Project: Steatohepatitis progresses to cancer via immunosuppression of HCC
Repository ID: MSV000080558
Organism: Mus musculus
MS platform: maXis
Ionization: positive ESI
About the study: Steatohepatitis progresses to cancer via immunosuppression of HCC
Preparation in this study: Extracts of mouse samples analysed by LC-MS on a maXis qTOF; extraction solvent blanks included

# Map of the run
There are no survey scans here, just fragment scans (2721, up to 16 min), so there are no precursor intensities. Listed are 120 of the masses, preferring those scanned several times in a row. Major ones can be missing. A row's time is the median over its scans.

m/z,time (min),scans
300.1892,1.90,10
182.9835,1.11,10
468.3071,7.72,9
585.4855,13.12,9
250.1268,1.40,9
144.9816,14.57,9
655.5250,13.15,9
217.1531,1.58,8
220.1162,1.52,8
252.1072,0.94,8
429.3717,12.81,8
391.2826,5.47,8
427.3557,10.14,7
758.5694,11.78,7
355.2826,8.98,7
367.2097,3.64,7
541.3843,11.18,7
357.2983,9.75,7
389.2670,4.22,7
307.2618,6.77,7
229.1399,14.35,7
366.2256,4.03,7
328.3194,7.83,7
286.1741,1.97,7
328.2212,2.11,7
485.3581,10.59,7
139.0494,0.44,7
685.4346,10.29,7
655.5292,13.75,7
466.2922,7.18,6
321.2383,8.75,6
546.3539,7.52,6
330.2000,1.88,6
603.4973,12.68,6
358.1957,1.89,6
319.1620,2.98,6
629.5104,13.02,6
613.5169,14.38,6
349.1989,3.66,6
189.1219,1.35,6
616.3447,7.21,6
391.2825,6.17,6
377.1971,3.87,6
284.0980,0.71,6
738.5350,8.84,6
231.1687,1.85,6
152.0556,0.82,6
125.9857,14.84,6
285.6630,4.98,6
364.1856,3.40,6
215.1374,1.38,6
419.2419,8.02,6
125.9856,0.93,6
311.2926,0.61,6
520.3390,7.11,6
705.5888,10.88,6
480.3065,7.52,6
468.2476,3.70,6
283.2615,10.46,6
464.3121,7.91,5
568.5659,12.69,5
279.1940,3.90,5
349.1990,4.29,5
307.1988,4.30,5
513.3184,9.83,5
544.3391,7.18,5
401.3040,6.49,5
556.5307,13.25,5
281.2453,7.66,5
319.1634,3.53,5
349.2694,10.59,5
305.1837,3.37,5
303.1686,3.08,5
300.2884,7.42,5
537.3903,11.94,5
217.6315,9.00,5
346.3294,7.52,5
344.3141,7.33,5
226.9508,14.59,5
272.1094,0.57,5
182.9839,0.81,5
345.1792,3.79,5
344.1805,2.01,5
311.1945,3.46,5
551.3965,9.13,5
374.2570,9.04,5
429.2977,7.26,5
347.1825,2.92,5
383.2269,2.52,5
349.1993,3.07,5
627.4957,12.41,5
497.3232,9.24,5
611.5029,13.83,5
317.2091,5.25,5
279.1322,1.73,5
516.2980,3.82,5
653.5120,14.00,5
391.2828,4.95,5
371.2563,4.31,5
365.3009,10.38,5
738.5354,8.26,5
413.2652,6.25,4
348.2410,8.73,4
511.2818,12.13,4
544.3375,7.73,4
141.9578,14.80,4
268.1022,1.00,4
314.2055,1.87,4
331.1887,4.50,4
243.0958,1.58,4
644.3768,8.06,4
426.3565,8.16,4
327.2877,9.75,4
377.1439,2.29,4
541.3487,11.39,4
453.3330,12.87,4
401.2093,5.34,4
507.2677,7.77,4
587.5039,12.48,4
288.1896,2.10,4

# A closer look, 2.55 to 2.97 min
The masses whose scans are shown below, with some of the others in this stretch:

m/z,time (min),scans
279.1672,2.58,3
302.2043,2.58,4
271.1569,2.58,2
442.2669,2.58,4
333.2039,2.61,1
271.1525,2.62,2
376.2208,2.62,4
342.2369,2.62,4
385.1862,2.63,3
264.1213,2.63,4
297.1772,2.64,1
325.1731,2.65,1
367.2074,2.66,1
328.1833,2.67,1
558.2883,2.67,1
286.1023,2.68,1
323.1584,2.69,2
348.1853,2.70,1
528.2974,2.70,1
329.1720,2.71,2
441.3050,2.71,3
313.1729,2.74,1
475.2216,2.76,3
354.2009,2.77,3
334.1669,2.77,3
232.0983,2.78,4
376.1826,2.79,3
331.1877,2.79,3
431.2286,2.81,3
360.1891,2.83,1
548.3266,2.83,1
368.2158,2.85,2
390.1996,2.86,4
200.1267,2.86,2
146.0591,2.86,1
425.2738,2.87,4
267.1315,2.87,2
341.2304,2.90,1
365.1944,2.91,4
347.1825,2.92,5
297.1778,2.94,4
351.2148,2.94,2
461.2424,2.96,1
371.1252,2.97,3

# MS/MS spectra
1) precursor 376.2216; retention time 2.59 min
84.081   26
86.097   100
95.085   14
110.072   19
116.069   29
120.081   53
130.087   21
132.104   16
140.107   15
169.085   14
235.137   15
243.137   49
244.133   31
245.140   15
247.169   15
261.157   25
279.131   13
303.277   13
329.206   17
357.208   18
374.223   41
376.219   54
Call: Likely formula C20H29N3O4 ([M+H]+, ion C20H30N3O4+). This scan alone may not settle the call. Estimated probability 0.73.
Peak formulas, by exact mass:
- 376.219 = precursor
- 279.131 = C14H19N2O4+
- 261.157 = C15H21N2O2+
- 247.169 = C16H23O2+
- 244.133 = C15H18NO2+
- 243.137 = C16H19O2+
- 169.085 = C9H13O3+
- 140.107 = C8H14NO+
- 130.087 = C6H12NO2+
- 120.081 = C8H10N+
- 116.069 = C5H10NO2+
- 110.072 = C5H8N3+
- 95.085 = C7H11+
- 86.097 = C5H12N+
- 84.081 = C5H10N+
Possible structures for C20H29N3O4 [M+H]+ (probability):
- Leu-Phe-Pro, CC(C)CC(N)C(=O)NC(Cc1ccccc1)C(=O)N1CCCC1C(=O)O, p=0.15
- Ile-Phe-Pro, CCC(C)C(N)C(=O)NC(Cc1ccccc1)C(=O)N1CCCC1C(=O)O, p=0.15
- Phe-Leu-Pro, CC(C)CC(NC(=O)C(N)Cc1ccccc1)C(=O)N1CCCC1C(=O)O, p=0.05
- Phe-Ile-Pro, CCC(C)C(NC(=O)C(N)Cc1ccccc1)C(=O)N1CCCC1C(=O)O, p=0.05
- something else, p=0.60

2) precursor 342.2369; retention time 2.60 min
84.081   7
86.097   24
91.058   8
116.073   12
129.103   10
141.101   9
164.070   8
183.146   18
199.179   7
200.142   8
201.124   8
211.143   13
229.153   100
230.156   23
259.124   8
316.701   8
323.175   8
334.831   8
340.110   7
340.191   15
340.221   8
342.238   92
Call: Tentatively diprotin A, CCC(C)C(N)C(=O)N1CCCC1C(=O)NC(C(=O)O)C(C)CC or a related isomer (C17H31N3O4, [M+H]+). Estimated probability 0.58.
Peak formulas, by exact mass:
- 342.238 = precursor
- 229.153 = C11H21N2O3+
- 211.143 = C11H19N2O2+
- 200.142 = C14H18N+
- 199.179 = C11H23N2O+
- 164.070 = C9H10NO2+
- 141.101 = C7H13N2O+
- 129.103 = C6H13N2O+
- 86.097 = C5H12N+
- 84.081 = C5H10N+
Possible structures for C17H31N3O4 [M+H]+ (probability):
- diprotin A, CCC(C)C(N)C(=O)N1CCCC1C(=O)NC(C(=O)O)C(C)CC, p=0.32
- Ile-Ile-Pro, CCC(C)C(N)C(=O)NC(C(=O)N1CCCC1C(=O)O)C(C)CC, p=0.06
- Ile-Leu-Pro, CCC(C)C(N)C(=O)NC(CC(C)C)C(=O)N1CCCC1C(=O)O, p=0.05
- Leu-Ile-Pro, CCC(C)C(NC(=O)C(N)CC(C)C)C(=O)N1CCCC1C(=O)O, p=0.04
- Ile-Pro-Leu, CCC(C)C(N)C(=O)N1CCCC1C(=O)NC(CC(C)C)C(=O)O, p=0.04
- something else, p=0.49

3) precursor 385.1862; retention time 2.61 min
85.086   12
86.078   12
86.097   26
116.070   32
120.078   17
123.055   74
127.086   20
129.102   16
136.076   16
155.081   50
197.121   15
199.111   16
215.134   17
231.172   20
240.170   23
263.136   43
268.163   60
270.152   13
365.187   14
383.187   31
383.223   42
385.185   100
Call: Small ions: 116.070 C5H10NO2+, 86.097 C5H12N+. Often a marker: 86.097 (leucine or isoleucine immonium); isomers are possible.

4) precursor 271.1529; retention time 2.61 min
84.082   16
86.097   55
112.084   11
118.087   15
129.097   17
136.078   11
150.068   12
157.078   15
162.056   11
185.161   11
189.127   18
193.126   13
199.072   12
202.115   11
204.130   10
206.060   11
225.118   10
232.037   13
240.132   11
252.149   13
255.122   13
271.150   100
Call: Small ions: 118.087 C5H12NO2+, 86.097 C5H12N+, 84.082 C5H10N+. Often a marker: 86.097 (leucine or isoleucine immonium), 84.082 (lysine or pipecolate immonium); isomers are possible.

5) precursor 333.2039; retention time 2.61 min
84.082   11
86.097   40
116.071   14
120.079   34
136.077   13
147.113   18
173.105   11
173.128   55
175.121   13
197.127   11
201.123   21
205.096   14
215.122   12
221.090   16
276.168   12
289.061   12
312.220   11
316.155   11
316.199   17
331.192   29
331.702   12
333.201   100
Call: Small ions: 116.071 C5H10NO2+, 86.097 C5H12N+, 84.082 C5H10N+. Often a marker: 86.097 (leucine or isoleucine immonium), 84.082 (lysine or pipecolate immonium); isomers are possible.

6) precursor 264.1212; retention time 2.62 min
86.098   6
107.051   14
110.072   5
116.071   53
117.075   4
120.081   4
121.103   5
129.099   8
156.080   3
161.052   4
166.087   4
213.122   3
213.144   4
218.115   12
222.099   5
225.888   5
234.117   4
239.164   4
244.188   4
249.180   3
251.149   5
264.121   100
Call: Likely formula C14H17NO4 ([M+H]+, ion C14H18NO4+). Estimated probability 0.84.
Peak formulas, by exact mass:
- 264.121 = precursor
- 218.115 = C13H16NO2+
- 166.087 = C9H12NO2+
- 156.080 = C11H10N+
- 120.081 = C8H10N+
- 116.071 = C5H10NO2+
- 107.051 = C7H7O+

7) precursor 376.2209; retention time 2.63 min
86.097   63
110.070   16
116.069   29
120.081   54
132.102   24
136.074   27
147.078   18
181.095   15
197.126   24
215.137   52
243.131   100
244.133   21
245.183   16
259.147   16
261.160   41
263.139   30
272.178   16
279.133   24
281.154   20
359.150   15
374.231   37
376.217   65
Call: Likely formula C20H29N3O4 ([M+H]+, ion C20H30N3O4+). This scan alone may not settle the call. Estimated probability 0.76.
Peak formulas, by exact mass:
- 376.217 = precursor
- 281.154 = C19H21O2+
- 279.133 = C14H19N2O4+
- 261.160 = C15H21N2O2+
- 245.183 = C12H25N2O3+
- 243.131 = C11H19N2O4+
- 215.137 = C10H19N2O3+
- 197.126 = C10H17N2O2+
- 181.095 = C9H13N2O2+
- 136.074 = C8H10NO+
- 132.102 = C6H14NO2+
- 120.081 = C8H10N+
- 116.069 = C5H10NO2+
- 110.070 = C5H8N3+
- 86.097 = C5H12N+
Possible structures for C20H29N3O4 [M+H]+ (probability):
- Leu-Phe-Pro, CC(C)CC(N)C(=O)NC(Cc1ccccc1)C(=O)N1CCCC1C(=O)O, p=0.14
- Ile-Phe-Pro, CCC(C)C(N)C(=O)NC(Cc1ccccc1)C(=O)N1CCCC1C(=O)O, p=0.13
- Phe-Leu-Pro, CC(C)CC(NC(=O)C(N)Cc1ccccc1)C(=O)N1CCCC1C(=O)O, p=0.07
- Phe-Ile-Pro, CCC(C)C(NC(=O)C(N)Cc1ccccc1)C(=O)N1CCCC1C(=O)O, p=0.05
- something else, p=0.61

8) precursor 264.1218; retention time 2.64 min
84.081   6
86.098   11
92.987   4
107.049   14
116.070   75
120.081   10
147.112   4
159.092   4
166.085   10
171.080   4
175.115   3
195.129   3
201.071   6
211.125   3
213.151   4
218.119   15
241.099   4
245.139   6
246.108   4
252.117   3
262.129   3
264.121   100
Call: Likely formula C14H17NO4 ([M+H]+, ion C14H18NO4+). Estimated probability 0.90.
Peak formulas, by exact mass:
- 264.121 = precursor
- 218.119 = C13H16NO2+
- 171.080 = C12H11O+
- 166.085 = C9H12NO2+
- 120.081 = C8H10N+
- 116.070 = C5H10NO2+
- 107.049 = C7H7O+
- 86.098 = C5H12N+
- 84.081 = C5H10N+

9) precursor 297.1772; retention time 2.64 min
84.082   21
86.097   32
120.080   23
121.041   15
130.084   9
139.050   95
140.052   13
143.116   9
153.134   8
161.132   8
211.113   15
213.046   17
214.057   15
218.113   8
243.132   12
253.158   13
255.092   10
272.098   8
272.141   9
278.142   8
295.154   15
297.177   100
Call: Small ions: 86.097 C5H12N+, 84.082 C5H10N+. Often a marker: 86.097 (leucine or isoleucine immonium), 84.082 (lysine or pipecolate immonium); isomers are possible.

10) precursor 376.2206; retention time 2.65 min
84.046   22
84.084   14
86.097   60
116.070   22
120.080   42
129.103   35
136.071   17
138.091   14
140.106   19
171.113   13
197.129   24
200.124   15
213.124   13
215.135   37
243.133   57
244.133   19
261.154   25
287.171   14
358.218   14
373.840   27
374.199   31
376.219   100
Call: Tentatively Leu-Phe-Pro, CC(C)CC(N)C(=O)NC(Cc1ccccc1)C(=O)N1CCCC1C(=O)O or a related isomer (C20H29N3O4, [M+H]+). This scan alone may not settle the call. Estimated probability 0.50.
Peak formulas, by exact mass:
- 376.219 = precursor
- 287.171 = C17H23N2O2+
- 244.133 = C15H18NO2+
- 243.133 = C11H19N2O4+
- 171.113 = C8H15N2O2+
- 140.106 = C8H14NO+
- 138.091 = C8H12NO+
- 136.071 = C3H10N3O3+
- 129.103 = C6H13N2O+
- 120.080 = C8H10N+
- 116.070 = C5H10NO2+
- 86.097 = C5H12N+
- 84.046 = C4H6NO+

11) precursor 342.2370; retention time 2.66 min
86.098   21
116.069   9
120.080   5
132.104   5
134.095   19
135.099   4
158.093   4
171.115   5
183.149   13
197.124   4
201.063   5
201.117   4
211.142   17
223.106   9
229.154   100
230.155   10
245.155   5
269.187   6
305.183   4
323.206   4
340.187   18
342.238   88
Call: Tentatively diprotin A, CCC(C)C(N)C(=O)N1CCCC1C(=O)NC(C(=O)O)C(C)CC or a related isomer (C17H31N3O4, [M+H]+). Estimated probability 0.58.
Peak formulas, by exact mass:
- 342.238 = precursor
- 269.187 = C14H25N2O3+
- 245.155 = C16H21O2+
- 229.154 = C11H21N2O3+
- 211.142 = C11H19N2O2+
- 183.149 = C10H19N2O+
- 171.115 = C13H15+
- 134.095 = C9H12N+
- 120.080 = C8H10N+
- 116.069 = C5H10NO2+
- 86.098 = C5H12N+
Possible structures for C17H31N3O4 [M+H]+ (probability):
- diprotin A, CCC(C)C(N)C(=O)N1CCCC1C(=O)NC(C(=O)O)C(C)CC, p=0.35
- Leu-Pro-Ile, CCC(C)C(NC(=O)C1CCCN1C(=O)C(N)CC(C)C)C(=O)O, p=0.05
- Ile-Pro-Leu, CCC(C)C(N)C(=O)N1CCCC1C(=O)NC(CC(C)C)C(=O)O, p=0.04
- something else, p=0.56

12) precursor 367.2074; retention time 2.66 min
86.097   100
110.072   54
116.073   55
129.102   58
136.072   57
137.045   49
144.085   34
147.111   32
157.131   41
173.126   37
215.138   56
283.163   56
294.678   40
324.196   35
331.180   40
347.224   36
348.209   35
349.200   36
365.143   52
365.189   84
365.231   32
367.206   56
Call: Small ions: 147.111 C6H15N2O2+, 86.097 C5H12N+. Often a marker: 86.097 (leucine or isoleucine immonium); isomers are possible.

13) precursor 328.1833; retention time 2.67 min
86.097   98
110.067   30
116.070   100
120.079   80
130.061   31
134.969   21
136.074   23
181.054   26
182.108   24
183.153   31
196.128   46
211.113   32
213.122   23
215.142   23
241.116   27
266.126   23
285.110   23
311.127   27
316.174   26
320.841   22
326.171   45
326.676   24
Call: Small ions: 116.070 C5H10NO2+, 86.097 C5H12N+. Often a marker: 86.097 (leucine or isoleucine immonium); isomers are possible.

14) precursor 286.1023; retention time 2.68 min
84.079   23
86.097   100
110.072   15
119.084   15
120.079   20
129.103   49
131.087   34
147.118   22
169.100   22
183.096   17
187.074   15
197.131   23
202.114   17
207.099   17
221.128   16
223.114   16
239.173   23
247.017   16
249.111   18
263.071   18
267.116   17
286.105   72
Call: Comes out with scan 6, and together they fit one molecule, C14H17NO4, as [M+H]+ there and [M+Na]+ here. That would make the ion C14H17NNaO4+.

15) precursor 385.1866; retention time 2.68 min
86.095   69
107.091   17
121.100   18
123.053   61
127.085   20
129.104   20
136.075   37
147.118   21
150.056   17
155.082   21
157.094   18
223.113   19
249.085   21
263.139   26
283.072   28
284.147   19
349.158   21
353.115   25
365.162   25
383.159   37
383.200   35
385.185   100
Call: Small ions: 86.095 C5H12N+. Often a marker: 86.095 (leucine or isoleucine immonium); isomers are possible.

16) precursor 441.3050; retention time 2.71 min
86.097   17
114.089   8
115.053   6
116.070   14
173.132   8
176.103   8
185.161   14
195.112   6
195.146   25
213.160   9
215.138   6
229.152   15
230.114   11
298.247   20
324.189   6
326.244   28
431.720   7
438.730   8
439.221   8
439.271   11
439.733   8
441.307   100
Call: Likely formula C22H40N4O5 ([M+H]+, ion C22H41N4O5+). This scan alone may not settle the call. Estimated probability 0.88.
Peak formulas, by exact mass:
- 441.307 = precursor
- 326.244 = C17H32N3O3+
- 324.189 = C16H26N3O4+
- 298.247 = C16H32N3O2+
- 230.114 = C9H16N3O4+
- 229.152 = C11H21N2O3+
- 215.138 = C10H19N2O3+
- 213.160 = C11H21N2O2+
- 195.146 = C6H19N4O3+
- 195.112 = C10H15N2O2+
- 176.103 = C6H14N3O3+
- 173.132 = C13H17+
- 116.070 = C5H10NO2+
- 115.053 = C9H7+
- 86.097 = C5H12N+

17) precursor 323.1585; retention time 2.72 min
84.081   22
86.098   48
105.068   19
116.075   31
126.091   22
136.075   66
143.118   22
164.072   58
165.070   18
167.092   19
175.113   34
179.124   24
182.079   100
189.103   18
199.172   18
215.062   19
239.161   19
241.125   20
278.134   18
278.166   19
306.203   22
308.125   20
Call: Likely formula C16H22N2O5 ([M+H]+, ion C16H23N2O5+). This scan alone may not settle the call. Estimated probability 0.73.
Peak formulas, by exact mass:
- 239.161 = C14H23O3+
- 189.103 = C11H13N2O+
- 182.079 = C9H12NO3+
- 167.092 = C6H15O5+
- 165.070 = C13H9+
- 164.072 = C9H10NO2+
- 143.118 = C7H15N2O+
- 136.075 = C8H10NO+
- 126.091 = C7H12NO+
- 105.068 = C8H9+
- 86.098 = C5H12N+
- 84.081 = C5H10N+

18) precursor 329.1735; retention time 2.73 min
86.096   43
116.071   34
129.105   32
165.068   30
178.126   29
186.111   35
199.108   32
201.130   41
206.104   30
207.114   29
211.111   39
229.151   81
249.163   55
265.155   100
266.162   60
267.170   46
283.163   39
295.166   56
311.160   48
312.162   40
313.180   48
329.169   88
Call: Small ions: 116.071 C5H10NO2+, 86.096 C5H12N+. Often a marker: 86.096 (leucine or isoleucine immonium); isomers are possible.

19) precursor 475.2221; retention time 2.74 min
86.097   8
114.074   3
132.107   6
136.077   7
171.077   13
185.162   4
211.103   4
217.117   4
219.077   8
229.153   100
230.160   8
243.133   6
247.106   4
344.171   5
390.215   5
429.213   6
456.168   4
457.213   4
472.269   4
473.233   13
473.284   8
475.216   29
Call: Likely formula C20H34N4O7S ([M+H]+, ion C20H35N4O7S+). This scan alone may not settle the call. Estimated probability 0.93.
Peak formulas, by exact mass:
- 475.216 = precursor
- 429.213 = C19H33N4O5S+
- 243.133 = C11H19N2O4+
- 229.153 = C11H21N2O3+
- 217.117 = C9H17N2O4+
- 185.162 = C10H21N2O+
- 171.077 = C7H11N2O3+
- 86.097 = C5H12N+
Possible structures for C20H34N4O7S [M+H]+ (probability):
- CCC(C)C(NC(=O)C1CCCN1C(=O)C(CCSC)NC(=O)C(N)CC(=O)O)C(=O)O (in silico), p=0.08
- CSCCC(NC(=O)C(N)CC(=O)O)C(=O)N1CCCC1C(=O)NC(CC(C)C)C(=O)O (in silico), p=0.03
- something else, p=0.89

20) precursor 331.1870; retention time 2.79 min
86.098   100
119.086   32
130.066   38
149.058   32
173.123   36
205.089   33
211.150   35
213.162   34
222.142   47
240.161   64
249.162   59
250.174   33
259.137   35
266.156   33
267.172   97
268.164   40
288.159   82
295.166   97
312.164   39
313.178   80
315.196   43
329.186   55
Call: Losses from the precursor: H2O to 313.178, 2 H2O to 295.166, CH2O2 + H2O to 267.172.

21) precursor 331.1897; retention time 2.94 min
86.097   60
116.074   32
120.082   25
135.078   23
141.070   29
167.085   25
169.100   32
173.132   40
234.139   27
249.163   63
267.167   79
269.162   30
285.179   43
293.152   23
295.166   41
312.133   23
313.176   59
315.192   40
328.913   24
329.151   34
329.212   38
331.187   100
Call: Losses from the precursor: 2 H2O to 295.166. Small ions: 86.097 C5H12N+. Often a marker: 86.097 (leucine or isoleucine immonium); isomers are possible.

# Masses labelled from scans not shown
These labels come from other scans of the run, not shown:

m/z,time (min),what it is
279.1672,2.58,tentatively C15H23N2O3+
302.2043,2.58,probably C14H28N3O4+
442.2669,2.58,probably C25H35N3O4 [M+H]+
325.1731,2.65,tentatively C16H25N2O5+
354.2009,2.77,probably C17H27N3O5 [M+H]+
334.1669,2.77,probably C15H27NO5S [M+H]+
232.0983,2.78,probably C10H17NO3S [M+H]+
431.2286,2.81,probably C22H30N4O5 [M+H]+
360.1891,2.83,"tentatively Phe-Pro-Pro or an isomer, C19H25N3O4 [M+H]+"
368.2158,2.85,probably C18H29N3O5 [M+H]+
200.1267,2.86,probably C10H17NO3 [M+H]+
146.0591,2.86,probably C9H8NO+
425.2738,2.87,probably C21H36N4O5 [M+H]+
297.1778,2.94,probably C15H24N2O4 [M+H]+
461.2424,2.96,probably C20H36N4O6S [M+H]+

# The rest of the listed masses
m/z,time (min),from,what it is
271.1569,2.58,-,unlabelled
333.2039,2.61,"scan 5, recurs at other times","unlabelled (perhaps background, or a peak's tail)"
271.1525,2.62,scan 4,unlabelled
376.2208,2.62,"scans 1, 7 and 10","tentatively Leu-Phe-Pro or an isomer, C20H29N3O4 [M+H]+"
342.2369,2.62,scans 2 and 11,"tentatively diprotin A or an isomer, C17H31N3O4 [M+H]+"
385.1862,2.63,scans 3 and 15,unlabelled
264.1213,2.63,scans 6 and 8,probably C14H17NO4 [M+H]+
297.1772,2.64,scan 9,unlabelled
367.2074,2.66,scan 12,unlabelled
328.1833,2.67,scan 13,unlabelled
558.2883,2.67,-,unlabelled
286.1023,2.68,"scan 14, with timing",probably [M+Na]+ of the molecule that gives 264.1213 (C14H17NO4)
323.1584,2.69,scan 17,probably C16H22N2O5 [M+H]+
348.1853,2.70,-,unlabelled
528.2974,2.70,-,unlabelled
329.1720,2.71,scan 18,unlabelled
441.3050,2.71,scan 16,probably C22H40N4O5 [M+H]+
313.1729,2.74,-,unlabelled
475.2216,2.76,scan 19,probably C20H34N4O7S [M+H]+
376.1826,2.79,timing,probably [M+Na]+ of the molecule that gives 354.2009 (C17H27N3O5)
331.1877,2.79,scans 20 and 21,unlabelled
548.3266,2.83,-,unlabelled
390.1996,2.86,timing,probably [M+Na]+ of the molecule that gives 368.2158 (C18H29N3O5)
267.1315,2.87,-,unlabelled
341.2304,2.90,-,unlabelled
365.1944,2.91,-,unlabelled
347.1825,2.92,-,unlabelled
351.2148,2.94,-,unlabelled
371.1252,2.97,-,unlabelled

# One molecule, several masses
- At 2.63 min, 2 masses probably come from one molecule, C14H17NO4: 264.1213 [M+H]+ and 286.1023 [M+Na]+.
- At 2.77 min, 2 masses probably come from one molecule, C17H27N3O5: 354.2009 [M+H]+ and 376.1826 [M+Na]+.
- At 2.85 min, 2 masses probably come from one molecule, C18H29N3O5: 368.2158 [M+H]+ and 390.1996 [M+Na]+.